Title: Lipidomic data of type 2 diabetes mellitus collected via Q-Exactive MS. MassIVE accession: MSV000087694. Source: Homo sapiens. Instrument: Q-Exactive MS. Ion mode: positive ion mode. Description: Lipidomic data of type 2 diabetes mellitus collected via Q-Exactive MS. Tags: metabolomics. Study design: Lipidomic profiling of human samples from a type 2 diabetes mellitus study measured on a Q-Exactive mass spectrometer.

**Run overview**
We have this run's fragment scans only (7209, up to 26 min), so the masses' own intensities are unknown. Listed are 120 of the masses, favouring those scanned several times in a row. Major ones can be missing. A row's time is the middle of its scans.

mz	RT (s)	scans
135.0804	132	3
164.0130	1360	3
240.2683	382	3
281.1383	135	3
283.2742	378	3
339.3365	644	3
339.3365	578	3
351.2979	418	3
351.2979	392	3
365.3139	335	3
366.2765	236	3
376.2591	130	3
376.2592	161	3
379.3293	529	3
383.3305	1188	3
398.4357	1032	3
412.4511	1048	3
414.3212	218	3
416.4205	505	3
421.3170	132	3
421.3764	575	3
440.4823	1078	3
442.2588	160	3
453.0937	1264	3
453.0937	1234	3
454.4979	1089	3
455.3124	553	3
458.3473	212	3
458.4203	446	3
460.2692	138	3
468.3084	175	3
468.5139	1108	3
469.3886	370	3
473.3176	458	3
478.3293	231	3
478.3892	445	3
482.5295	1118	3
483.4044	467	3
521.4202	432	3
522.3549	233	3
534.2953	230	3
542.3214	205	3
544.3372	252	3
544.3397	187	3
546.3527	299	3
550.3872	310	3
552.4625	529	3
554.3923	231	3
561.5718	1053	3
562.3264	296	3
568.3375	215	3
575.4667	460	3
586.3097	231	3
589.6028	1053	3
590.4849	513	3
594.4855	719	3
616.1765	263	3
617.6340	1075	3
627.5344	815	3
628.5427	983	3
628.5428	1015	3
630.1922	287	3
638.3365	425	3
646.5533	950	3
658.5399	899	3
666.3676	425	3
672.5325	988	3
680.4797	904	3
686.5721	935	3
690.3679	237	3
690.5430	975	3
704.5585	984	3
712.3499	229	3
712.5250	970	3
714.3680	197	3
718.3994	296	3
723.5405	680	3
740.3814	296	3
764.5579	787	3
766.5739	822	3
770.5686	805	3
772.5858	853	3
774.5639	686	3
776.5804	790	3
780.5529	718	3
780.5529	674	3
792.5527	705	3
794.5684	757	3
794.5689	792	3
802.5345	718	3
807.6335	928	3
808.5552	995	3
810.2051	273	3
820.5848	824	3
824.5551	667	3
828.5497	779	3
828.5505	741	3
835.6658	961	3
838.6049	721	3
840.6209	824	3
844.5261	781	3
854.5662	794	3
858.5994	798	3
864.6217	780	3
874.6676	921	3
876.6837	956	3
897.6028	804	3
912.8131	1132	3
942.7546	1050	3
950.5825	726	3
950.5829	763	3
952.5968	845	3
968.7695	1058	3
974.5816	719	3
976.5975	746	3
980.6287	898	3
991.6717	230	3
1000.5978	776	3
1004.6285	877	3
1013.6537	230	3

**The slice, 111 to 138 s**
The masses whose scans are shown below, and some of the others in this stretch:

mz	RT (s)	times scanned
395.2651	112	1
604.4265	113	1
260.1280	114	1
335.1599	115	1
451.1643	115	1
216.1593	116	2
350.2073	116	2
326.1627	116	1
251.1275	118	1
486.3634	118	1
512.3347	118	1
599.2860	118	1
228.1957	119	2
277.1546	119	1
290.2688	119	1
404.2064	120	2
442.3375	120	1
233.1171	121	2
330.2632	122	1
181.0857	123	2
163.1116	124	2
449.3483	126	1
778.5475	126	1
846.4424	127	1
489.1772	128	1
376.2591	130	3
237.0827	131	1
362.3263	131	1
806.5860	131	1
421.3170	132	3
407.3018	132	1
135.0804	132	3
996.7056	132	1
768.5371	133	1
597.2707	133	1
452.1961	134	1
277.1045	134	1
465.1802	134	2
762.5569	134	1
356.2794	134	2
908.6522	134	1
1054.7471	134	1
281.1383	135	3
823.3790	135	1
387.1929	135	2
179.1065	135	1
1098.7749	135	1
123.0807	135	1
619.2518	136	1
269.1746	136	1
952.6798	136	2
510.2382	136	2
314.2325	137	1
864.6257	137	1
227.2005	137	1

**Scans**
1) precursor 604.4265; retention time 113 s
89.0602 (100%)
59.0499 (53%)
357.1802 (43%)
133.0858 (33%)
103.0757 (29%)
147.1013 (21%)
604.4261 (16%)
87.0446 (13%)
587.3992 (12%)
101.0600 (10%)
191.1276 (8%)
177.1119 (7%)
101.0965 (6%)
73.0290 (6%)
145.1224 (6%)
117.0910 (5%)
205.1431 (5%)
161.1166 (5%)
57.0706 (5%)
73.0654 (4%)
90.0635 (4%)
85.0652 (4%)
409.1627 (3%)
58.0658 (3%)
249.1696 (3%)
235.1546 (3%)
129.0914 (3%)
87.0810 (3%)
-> Likely formula C28H58O12 ([M+NH4]+, ion C28H62NO12+). Confidence 0.99. Class: Organooxygen compounds.
Peak assignments:
- 57.0706 C4H9+
- 59.0499 C3H7O+
- 73.0290 C3H5O2+
- 73.0654 C4H9O+
- 87.0446 C4H7O2+
- 89.0602 C4H9O2+
- 101.0600 C5H9O2+
- 101.0965 C6H13O+
- 103.0757 C5H11O2+
- 117.0910 C6H13O2+
- 133.0858 C6H13O3+
- 145.1224 C8H17O2+
- 147.1013 C7H15O3+
- 177.1119 C8H17O4+
- 191.1276 C9H19O4+
- 205.1431 C10H21O4+
- 604.4261 precursor

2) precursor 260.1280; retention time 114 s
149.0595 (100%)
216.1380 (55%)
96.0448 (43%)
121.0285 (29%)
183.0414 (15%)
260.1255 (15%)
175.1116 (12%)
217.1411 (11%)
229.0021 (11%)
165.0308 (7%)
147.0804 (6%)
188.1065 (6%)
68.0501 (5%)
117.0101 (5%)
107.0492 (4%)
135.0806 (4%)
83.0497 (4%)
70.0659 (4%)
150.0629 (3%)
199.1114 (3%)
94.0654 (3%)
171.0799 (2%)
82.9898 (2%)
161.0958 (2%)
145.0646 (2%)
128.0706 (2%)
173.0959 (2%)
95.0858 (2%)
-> Ion formula C15H18NO3+; adduct and structure open. Confidence 0.97.
Peak assignments:
- 68.0501 C4H6N+ (C11H12O3 lost)
- 70.0659 C4H8N+ (C11H10O3 lost)
- 83.0497 C5H7O+ (C10H11NO2 lost)
- 96.0448 C5H6NO+ (C10H12O2 lost)
- 107.0492 C7H7O+ (C8H11NO2 lost)
- 121.0285 C7H5O2+ (C8H13NO lost)
- 135.0806 C9H11O+ (C6H7NO2 lost)
- 147.0804 C10H11O+ (C5H7NO2 lost)
- 149.0595 C9H9O2+ (C6H9NO lost)
- 175.1116 C12H15O+ (C3H3NO2 lost)
- 216.1380 C14H18NO+ (CO2 lost)

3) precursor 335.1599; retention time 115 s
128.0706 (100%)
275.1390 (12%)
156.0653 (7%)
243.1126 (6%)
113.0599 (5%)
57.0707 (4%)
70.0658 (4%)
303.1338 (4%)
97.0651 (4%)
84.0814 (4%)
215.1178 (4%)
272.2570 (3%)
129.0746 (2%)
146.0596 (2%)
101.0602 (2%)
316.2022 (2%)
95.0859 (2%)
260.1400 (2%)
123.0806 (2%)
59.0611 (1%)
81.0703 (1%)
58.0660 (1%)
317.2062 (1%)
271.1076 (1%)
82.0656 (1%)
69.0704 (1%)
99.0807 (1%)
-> Likely formula C17H22N2O5 ([M+H]+, ion C17H23N2O5+). Confidence 0.97. Class: Carboxylic acids and derivatives.
Peak assignments:
- 57.0707 C4H9+
- 70.0658 C4H8N+
- 113.0599 C6H9O2+
- 128.0706 C6H10NO2+
- 156.0653 C7H10NO3+ (C10H13NO2 lost)
- 243.1126 C14H15N2O2+ (C3H8O3 lost)
- 275.1390 C15H19N2O3+ (C2H4O2 lost)
Ranked candidates for C17H22N2O5 [M+H]+:
- COC(=O)C(Cc1ccccc1)NC(=O)N1CCCC1C(=O)OC, p=0.32
- something else, p=0.68

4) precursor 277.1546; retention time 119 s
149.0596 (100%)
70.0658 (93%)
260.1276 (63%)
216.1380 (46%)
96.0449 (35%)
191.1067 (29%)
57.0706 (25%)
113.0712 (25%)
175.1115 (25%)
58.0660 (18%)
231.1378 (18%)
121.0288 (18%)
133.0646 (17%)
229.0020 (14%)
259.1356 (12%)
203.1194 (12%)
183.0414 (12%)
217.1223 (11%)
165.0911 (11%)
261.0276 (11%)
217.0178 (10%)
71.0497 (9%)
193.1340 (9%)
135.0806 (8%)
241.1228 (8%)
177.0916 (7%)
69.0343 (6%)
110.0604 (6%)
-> Ion formula C15H21N2O3+; adduct and structure open. Confidence 0.92.
Peak assignments:
- 57.0706 C4H9+
- 58.0660 C3H8N+
- 69.0343 C4H5O+
- 70.0658 C4H8N+
- 71.0497 C4H7O+
- 96.0449 C5H6NO+ (C10H15NO2 lost)
- 110.0604 C6H8NO+ (C9H13NO2 lost)
- 113.0712 C5H9N2O+ (C10H12O2 lost)
- 121.0288 C7H5O2+ (C8H16N2O lost)
- 133.0646 C9H9O+ (C6H12N2O2 lost)
- 135.0806 C9H11O+ (C6H10N2O2 lost)
- 149.0596 C9H9O2+ (C6H12N2O lost)
- 165.0911 C10H13O2+ (C5H8N2O lost)
- 175.1115 C12H15O+ (C3H6N2O2 lost)
- 177.0916 C11H13O2+ (C4H8N2O lost)
- 191.1067 C12H15O2+ (C3H6N2O lost)
- 193.1340 C11H17N2O+ (C4H4O2 lost)
- 203.1194 C12H15N2O+ (C3H6O2 lost)
- 216.1380 C14H18NO+ (CH3NO2 lost)
- 217.1223 C14H17O2+ (CH4N2O lost)

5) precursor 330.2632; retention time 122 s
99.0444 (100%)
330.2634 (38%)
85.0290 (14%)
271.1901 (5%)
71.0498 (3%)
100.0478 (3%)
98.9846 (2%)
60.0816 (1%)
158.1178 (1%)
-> Ion formula C18H36NO4+; adduct and structure open. Confidence 1.00.
Peak assignments:
- 85.0290 C4H5O2+
- 99.0444 C5H7O2+
- 330.2634 precursor

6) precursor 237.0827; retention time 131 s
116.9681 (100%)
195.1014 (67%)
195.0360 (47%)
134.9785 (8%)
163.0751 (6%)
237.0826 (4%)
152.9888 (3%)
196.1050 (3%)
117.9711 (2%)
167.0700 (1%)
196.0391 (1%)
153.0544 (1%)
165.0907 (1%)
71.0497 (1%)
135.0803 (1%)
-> Reads as inorganic or metal-containing ion. Confidence 0.73.

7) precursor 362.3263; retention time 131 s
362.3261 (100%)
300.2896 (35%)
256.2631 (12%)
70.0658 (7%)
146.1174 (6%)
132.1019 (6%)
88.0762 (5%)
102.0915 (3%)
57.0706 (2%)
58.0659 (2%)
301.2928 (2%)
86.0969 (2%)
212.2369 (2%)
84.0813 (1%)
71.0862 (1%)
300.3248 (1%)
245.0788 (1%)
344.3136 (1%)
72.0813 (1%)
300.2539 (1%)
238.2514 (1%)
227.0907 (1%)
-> Ion formula C20H44NO4+; adduct and structure open.

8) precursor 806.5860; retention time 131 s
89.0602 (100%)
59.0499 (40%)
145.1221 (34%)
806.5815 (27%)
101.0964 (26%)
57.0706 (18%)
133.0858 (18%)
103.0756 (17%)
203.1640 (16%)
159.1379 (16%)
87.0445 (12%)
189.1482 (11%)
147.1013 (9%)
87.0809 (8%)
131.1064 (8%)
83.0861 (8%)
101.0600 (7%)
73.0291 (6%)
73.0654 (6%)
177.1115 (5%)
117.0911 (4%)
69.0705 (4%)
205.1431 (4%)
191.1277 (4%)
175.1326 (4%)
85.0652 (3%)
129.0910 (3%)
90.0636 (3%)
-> Likely formula C39H80O15 ([M+NH4]+, ion C39H84NO15+). Confidence 0.78.
Peak assignments:
- 57.0706 C4H9+
- 59.0499 C3H7O+
- 73.0291 C3H5O2+
- 73.0654 C4H9O+
- 83.0861 C6H11+
- 87.0445 C4H7O2+
- 87.0809 C5H11O+
- 89.0602 C4H9O2+
- 101.0600 C5H9O2+
- 101.0964 C6H13O+
- 103.0756 C5H11O2+
- 117.0911 C6H13O2+
- 131.1064 C7H15O2+
- 133.0858 C6H13O3+
- 145.1221 C8H17O2+
- 147.1013 C7H15O3+
- 159.1379 C9H19O2+
- 189.1482 C10H21O3+
- 203.1640 C11H23O3+
- 806.5815 precursor

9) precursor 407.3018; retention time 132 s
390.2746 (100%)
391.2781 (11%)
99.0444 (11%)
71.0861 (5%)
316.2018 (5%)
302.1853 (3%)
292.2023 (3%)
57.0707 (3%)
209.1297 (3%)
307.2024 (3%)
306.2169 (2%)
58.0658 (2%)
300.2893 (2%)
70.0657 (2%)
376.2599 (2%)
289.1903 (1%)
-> Likely formula C22H35N3O3 ([M+NH4]+, ion C22H39N4O3+).

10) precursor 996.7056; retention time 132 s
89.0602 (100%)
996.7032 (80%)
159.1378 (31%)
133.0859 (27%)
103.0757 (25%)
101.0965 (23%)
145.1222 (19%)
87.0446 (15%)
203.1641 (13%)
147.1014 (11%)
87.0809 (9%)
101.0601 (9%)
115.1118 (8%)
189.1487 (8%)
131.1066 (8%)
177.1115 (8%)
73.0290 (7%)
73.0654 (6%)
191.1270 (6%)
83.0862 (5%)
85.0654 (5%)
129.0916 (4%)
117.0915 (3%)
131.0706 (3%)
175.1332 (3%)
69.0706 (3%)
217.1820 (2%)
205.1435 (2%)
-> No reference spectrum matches. Formula: undetermined. By mass alone: 133.0859 C6H13O3+, 131.1066 C7H15O2+, 115.1118 C7H15O+, 103.0757 C5H11O2+, 101.0965 C6H13O+, 101.0601 C5H9O2+, 89.0602 C4H9O2+, 87.0809 C5H11O+, 87.0446 C4H7O2+, 83.0862 C6H11+, 73.0654 C4H9O+, 73.0290 C3H5O2+. Commonly read as 133.0859 (polyethylene glycol unit), 89.0602 (polyethylene glycol unit), though other structures fit.

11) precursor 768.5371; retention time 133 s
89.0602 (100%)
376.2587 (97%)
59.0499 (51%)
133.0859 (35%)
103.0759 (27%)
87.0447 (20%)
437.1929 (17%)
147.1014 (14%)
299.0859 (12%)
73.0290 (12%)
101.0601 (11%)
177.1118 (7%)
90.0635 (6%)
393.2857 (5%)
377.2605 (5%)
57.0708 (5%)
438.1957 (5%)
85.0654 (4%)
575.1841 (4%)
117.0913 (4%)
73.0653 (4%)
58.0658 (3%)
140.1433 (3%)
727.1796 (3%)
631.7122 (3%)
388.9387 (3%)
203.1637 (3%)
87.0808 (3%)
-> Tentatively CC(C)(C)C(=O)Nc1cc(NC(=O)C(C)(C)C)cc(NC(=O)C(C)(C)C)c1 (C21H33N3O3, [2M+NH4]+). Confidence 0.69. Class: Benzene and substituted derivatives. Another ion of the same compound would help confirm this.
Peak assignments:
- 57.0708 C4H9+
- 59.0499 C3H7O+
- 73.0290 C3H5O2+
- 85.0654 C5H9O+
- 87.0447 C4H7O2+
- 101.0601 C5H9O2+
- 103.0759 C5H11O2+
- 147.1014 C7H15O3+

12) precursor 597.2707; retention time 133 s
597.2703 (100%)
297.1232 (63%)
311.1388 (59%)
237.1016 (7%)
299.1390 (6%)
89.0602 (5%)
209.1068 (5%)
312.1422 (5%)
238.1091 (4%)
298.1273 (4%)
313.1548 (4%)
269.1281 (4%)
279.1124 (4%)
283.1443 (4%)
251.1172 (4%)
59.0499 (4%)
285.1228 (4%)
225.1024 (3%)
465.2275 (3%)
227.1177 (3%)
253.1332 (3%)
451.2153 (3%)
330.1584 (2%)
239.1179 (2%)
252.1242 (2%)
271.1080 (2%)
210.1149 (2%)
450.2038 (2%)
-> Tentative composition C34H37N4O6+.

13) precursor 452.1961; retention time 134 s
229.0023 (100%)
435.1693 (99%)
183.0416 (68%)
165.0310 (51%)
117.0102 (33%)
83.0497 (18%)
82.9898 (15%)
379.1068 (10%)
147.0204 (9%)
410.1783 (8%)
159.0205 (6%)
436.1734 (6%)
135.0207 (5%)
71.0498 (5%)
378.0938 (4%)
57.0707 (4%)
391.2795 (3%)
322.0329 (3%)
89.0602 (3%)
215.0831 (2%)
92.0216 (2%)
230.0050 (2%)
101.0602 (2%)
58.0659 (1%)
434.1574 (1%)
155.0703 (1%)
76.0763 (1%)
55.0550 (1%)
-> Likely formula C19H32O7P2 ([M+NH4]+, ion C19H36NO7P2+). Confidence 0.90.
Peak assignments:
- 71.0498 C4H7O+
- 82.9898 H4O3P+
- 83.0497 C5H7O+
- 135.0207 C4H8O3P+
- 147.0204 C5H8O3P+
- 159.0205 C6H8O3P+
- 165.0310 C5H10O4P+
- 229.0023 C5H11O6P2+
Ranked candidates for C19H32O7P2 [M+NH4]+:
- CC(C)(C)c1ccc(OP2OCC(CO)(COP(O)O)CO2)c(C(C)(C)C)c1 (in silico), p=0.19
- something else, p=0.81

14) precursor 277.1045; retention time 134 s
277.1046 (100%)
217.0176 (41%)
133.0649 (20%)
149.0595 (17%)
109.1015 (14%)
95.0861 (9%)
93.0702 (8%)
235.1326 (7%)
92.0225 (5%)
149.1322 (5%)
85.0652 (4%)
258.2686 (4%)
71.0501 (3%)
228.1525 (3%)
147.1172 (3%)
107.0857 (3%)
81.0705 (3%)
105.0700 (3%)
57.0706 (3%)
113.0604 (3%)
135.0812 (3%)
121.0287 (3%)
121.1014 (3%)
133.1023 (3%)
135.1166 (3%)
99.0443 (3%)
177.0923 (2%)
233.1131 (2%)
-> Tentative composition C10H22KO6+. Another ion of the same compound would help confirm this.

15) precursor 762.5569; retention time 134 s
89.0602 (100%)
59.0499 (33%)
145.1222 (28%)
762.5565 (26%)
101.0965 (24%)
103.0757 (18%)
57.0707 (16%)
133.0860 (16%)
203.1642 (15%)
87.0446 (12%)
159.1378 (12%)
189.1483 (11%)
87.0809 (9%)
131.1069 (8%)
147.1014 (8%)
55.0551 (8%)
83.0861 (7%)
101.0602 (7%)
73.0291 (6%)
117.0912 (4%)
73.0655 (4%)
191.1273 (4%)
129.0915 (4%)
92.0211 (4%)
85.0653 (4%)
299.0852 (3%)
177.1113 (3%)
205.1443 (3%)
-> Tentative composition C37H80NO14+. Confidence 0.84. Class: Organooxygen compounds.
Peak assignments:
- 55.0551 C4H7+
- 57.0707 C4H9+
- 59.0499 C3H7O+
- 73.0291 C3H5O2+
- 73.0655 C4H9O+
- 83.0861 C6H11+
- 87.0446 C4H7O2+
- 87.0809 C5H11O+
- 89.0602 C4H9O2+
- 101.0602 C5H9O2+
- 101.0965 C6H13O+
- 103.0757 C5H11O2+
- 117.0912 C6H13O2+
- 131.1069 C7H15O2+
- 133.0860 C6H13O3+
- 145.1222 C8H17O2+
- 147.1014 C7H15O3+
- 159.1378 C9H19O2+
- 189.1483 C10H21O3+
- 203.1642 C11H23O3+
- 762.5565 precursor

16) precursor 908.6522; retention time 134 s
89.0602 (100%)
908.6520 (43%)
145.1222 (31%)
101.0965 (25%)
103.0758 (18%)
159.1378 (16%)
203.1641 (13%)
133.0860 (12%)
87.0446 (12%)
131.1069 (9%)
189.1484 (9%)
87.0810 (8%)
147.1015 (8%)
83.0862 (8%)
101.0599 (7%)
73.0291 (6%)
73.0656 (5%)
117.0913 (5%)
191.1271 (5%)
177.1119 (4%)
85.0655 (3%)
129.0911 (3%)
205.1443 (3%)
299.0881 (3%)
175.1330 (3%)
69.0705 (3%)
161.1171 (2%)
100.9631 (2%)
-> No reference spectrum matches. Formula: undetermined. By mass alone: 133.0860 C6H13O3+, 131.1069 C7H15O2+, 117.0913 C6H13O2+, 103.0758 C5H11O2+, 101.0965 C6H13O+, 101.0599 C5H9O2+, 89.0602 C4H9O2+, 87.0810 C5H11O+, 87.0446 C4H7O2+, 83.0862 C6H11+, 73.0291 C3H5O2+. Commonly read as 89.0602 (polyethylene glycol unit), though other structures fit.

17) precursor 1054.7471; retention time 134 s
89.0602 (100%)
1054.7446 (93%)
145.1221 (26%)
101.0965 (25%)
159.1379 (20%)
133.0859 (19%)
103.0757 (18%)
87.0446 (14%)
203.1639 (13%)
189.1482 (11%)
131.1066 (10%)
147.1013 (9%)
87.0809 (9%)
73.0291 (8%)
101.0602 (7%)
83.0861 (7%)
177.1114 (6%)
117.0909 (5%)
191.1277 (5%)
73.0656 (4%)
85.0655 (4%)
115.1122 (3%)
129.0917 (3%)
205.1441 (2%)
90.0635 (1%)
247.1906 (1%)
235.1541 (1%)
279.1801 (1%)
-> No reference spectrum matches. Formula: undetermined. By mass alone: 133.0859 C6H13O3+, 131.1066 C7H15O2+, 117.0909 C6H13O2+, 103.0757 C5H11O2+, 101.0965 C6H13O+, 101.0602 C5H9O2+, 89.0602 C4H9O2+, 87.0809 C5H11O+, 87.0446 C4H7O2+, 83.0861 C6H11+, 73.0291 C3H5O2+. Commonly read as 133.0859 (polyethylene glycol unit), 89.0602 (polyethylene glycol unit), though other structures fit.

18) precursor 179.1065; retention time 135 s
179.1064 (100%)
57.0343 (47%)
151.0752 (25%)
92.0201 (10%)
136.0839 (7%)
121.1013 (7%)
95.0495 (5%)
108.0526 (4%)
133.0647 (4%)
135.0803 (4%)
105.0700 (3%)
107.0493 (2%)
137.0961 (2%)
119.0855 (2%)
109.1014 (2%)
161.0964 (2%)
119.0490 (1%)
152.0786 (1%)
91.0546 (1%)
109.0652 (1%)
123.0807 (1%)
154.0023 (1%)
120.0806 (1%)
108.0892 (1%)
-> Likely formula C11H14O2 ([M+H]+, ion C11H15O2+). Confidence 0.96.
Peak assignments:
- 57.0343 C3H5O+ (C8H10O lost)
- 95.0495 C6H7O+ (C5H8O lost)
- 105.0700 C8H9+ (C3H6O2 lost)
- 107.0493 C7H7O+ (C4H8O lost)
- 109.1014 C8H13+ (C3H2O2 lost)
- 119.0855 C9H11+ (C2H4O2 lost)
- 121.1013 C9H13+ (C2H2O2 lost)
- 133.0647 C9H9O+ (C2H6O lost)
- 135.0803 C9H11O+ (C2H4O lost)
- 137.0961 C9H13O+ (C2H2O lost)
- 151.0752 C9H11O2+ (C2H4 lost)
- 179.1064 precursor
Ranked candidates for C11H14O2 [M+H]+:
- 1-(4-ethoxyphenyl)propan-1-one, CCOc1ccc(C(=O)CC)cc1, p=0.06
- 5-phenylvaleric acid, O=C(O)CCCCc1ccccc1, p=0.04
- something else, p=0.90

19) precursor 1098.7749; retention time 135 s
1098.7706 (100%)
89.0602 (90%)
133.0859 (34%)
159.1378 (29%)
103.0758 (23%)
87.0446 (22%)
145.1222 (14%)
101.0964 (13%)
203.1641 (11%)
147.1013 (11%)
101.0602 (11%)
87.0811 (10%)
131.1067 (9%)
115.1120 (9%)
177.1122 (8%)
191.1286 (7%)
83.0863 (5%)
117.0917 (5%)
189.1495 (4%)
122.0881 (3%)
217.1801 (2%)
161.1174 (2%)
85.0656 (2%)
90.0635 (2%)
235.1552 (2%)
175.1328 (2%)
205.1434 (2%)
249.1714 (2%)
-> Tentative composition C53H112NO21+. Confidence 0.56.
Peak assignments:
- 83.0863 C6H11+
- 87.0446 C4H7O2+
- 87.0811 C5H11O+
- 89.0602 C4H9O2+
- 101.0602 C5H9O2+
- 101.0964 C6H13O+
- 103.0758 C5H11O2+
- 115.1120 C7H15O+
- 117.0917 C6H13O2+
- 131.1067 C7H15O2+
- 133.0859 C6H13O3+
- 145.1222 C8H17O2+
- 147.1013 C7H15O3+
- 159.1378 C9H19O2+
- 177.1122 C8H17O4+
- 189.1495 C10H21O3+
- 191.1286 C9H19O4+
- 203.1641 C11H23O3+
- 1098.7706 precursor

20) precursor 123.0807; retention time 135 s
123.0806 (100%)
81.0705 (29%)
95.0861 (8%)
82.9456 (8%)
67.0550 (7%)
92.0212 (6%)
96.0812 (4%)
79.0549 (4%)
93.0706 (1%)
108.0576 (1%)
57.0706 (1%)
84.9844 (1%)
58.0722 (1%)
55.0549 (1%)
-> Likely formula C8H10O ([M+H]+, ion C8H11O+). Confidence 0.96.
Peak assignments:
- 67.0550 C5H7+ (C3H4O lost)
- 79.0549 C6H7+ (C2H4O lost)
- 81.0705 C6H9+ (C2H2O lost)
- 93.0706 C7H9+ (CH2O lost)
- 95.0861 C7H11+ (CO lost)
- 123.0806 precursor

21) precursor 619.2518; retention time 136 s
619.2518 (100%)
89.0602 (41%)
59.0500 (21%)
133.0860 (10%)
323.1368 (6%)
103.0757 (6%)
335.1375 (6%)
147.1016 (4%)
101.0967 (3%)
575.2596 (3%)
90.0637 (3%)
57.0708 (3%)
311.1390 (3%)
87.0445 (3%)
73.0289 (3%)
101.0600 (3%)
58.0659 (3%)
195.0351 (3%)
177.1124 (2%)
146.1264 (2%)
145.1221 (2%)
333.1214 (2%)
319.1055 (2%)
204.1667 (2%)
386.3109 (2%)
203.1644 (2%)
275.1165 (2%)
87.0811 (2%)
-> Likely formula C34H36N4O6 ([M+Na]+, ion C34H36N4NaO6+). Another ion of the same compound would help confirm this. Confidence 0.75.
Peak assignments:
- 57.0708 C4H9+
- 58.0659 C3H8N+
- 59.0500 C3H7O+
- 73.0289 C3H5O2+
- 87.0445 C4H7O2+
- 87.0811 C5H11O+
- 101.0600 C5H9O2+
- 101.0967 C6H13O+
- 103.0757 C5H11O2+
- 145.1221 C8H17O2+
- 147.1016 C7H15O3+
- 203.1644 C11H23O3+
- 275.1165 C16H16N2NaO+
- 311.1390 C18H19N2O3+
- 333.1214 C18H18N2NaO3+
- 335.1375 C18H20N2NaO3+
- 619.2518 precursor

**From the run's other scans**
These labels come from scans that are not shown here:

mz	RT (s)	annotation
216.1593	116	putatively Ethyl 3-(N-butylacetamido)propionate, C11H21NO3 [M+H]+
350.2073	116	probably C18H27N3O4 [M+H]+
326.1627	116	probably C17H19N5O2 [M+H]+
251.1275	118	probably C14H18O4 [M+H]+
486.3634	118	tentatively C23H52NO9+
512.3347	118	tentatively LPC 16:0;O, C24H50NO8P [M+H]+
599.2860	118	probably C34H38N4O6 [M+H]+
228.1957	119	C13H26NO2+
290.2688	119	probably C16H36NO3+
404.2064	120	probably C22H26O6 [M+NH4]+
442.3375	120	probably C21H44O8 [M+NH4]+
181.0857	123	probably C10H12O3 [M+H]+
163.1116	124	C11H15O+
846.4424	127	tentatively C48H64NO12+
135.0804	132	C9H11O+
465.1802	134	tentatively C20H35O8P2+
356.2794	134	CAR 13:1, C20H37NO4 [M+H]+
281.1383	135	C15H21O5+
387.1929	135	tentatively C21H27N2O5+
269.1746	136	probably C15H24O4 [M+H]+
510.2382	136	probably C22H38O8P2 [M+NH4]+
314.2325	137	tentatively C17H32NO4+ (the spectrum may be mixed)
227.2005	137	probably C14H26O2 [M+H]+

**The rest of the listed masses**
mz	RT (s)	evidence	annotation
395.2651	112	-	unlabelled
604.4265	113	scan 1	probably C28H58O12 [M+NH4]+
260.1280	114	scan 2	C15H18NO3+
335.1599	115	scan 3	probably C17H22N2O5 [M+H]+
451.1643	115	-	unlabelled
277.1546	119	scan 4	C15H21N2O3+
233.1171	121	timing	probably [M+H-H2O]+ of the molecule that gives 251.1275 (C14H18O4)
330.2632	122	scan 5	C18H36NO4+
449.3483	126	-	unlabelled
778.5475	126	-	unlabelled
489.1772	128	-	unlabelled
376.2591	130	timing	probably [M+H]+ of the molecule that gives 768.5371 (C21H33N3O3), usually a lab contaminant
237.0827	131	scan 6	probably an inorganic or metal-containing ion
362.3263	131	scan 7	probably C20H44NO4+
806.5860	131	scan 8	probably C39H80O15 [M+NH4]+
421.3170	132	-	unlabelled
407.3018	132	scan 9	probably C22H35N3O3 [M+NH4]+
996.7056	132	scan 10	unlabelled
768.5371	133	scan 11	tentatively CC(C)(C)C(=O)Nc1cc(NC(=O)C(C)(C)C)cc(NC(=O)C(C)(C)C)c1, C21H33N3O3 [2M+NH4]+, usually a lab contaminant
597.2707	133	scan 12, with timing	probably [M+H]+ of the molecule that gives 619.2518 (C34H36N4O6)
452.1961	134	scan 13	probably C19H32O7P2 [M+NH4]+
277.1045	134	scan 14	tentatively C10H22KO6+
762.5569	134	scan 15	tentatively C37H80NO14+
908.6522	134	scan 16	unlabelled
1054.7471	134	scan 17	unlabelled
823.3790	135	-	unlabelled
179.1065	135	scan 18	probably C11H14O2 [M+H]+
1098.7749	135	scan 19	tentatively C53H112NO21+
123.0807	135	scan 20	probably C8H10O [M+H]+
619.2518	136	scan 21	probably C34H36N4O6 [M+Na]+
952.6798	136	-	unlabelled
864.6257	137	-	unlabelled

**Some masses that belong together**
- At 118 s, 2 masses probably come from one molecule, C14H18O4: 251.1275 [M+H]+ and 233.1171 [M+H-H2O]+.
- At 133 s, 2 masses probably come from one molecule, tentatively CC(C)(C)C(=O)Nc1cc(NC(=O)C(C)(C)C)cc(NC(=O)C(C)(C)C)c1 (C21H33N3O3), usually a lab contaminant: 768.5371 [2M+NH4]+ and 376.2591 [M+H]+.
- At 136 s, 2 masses probably come from one molecule, C34H36N4O6: 619.2518 [M+Na]+ and 597.2707 [M+H]+.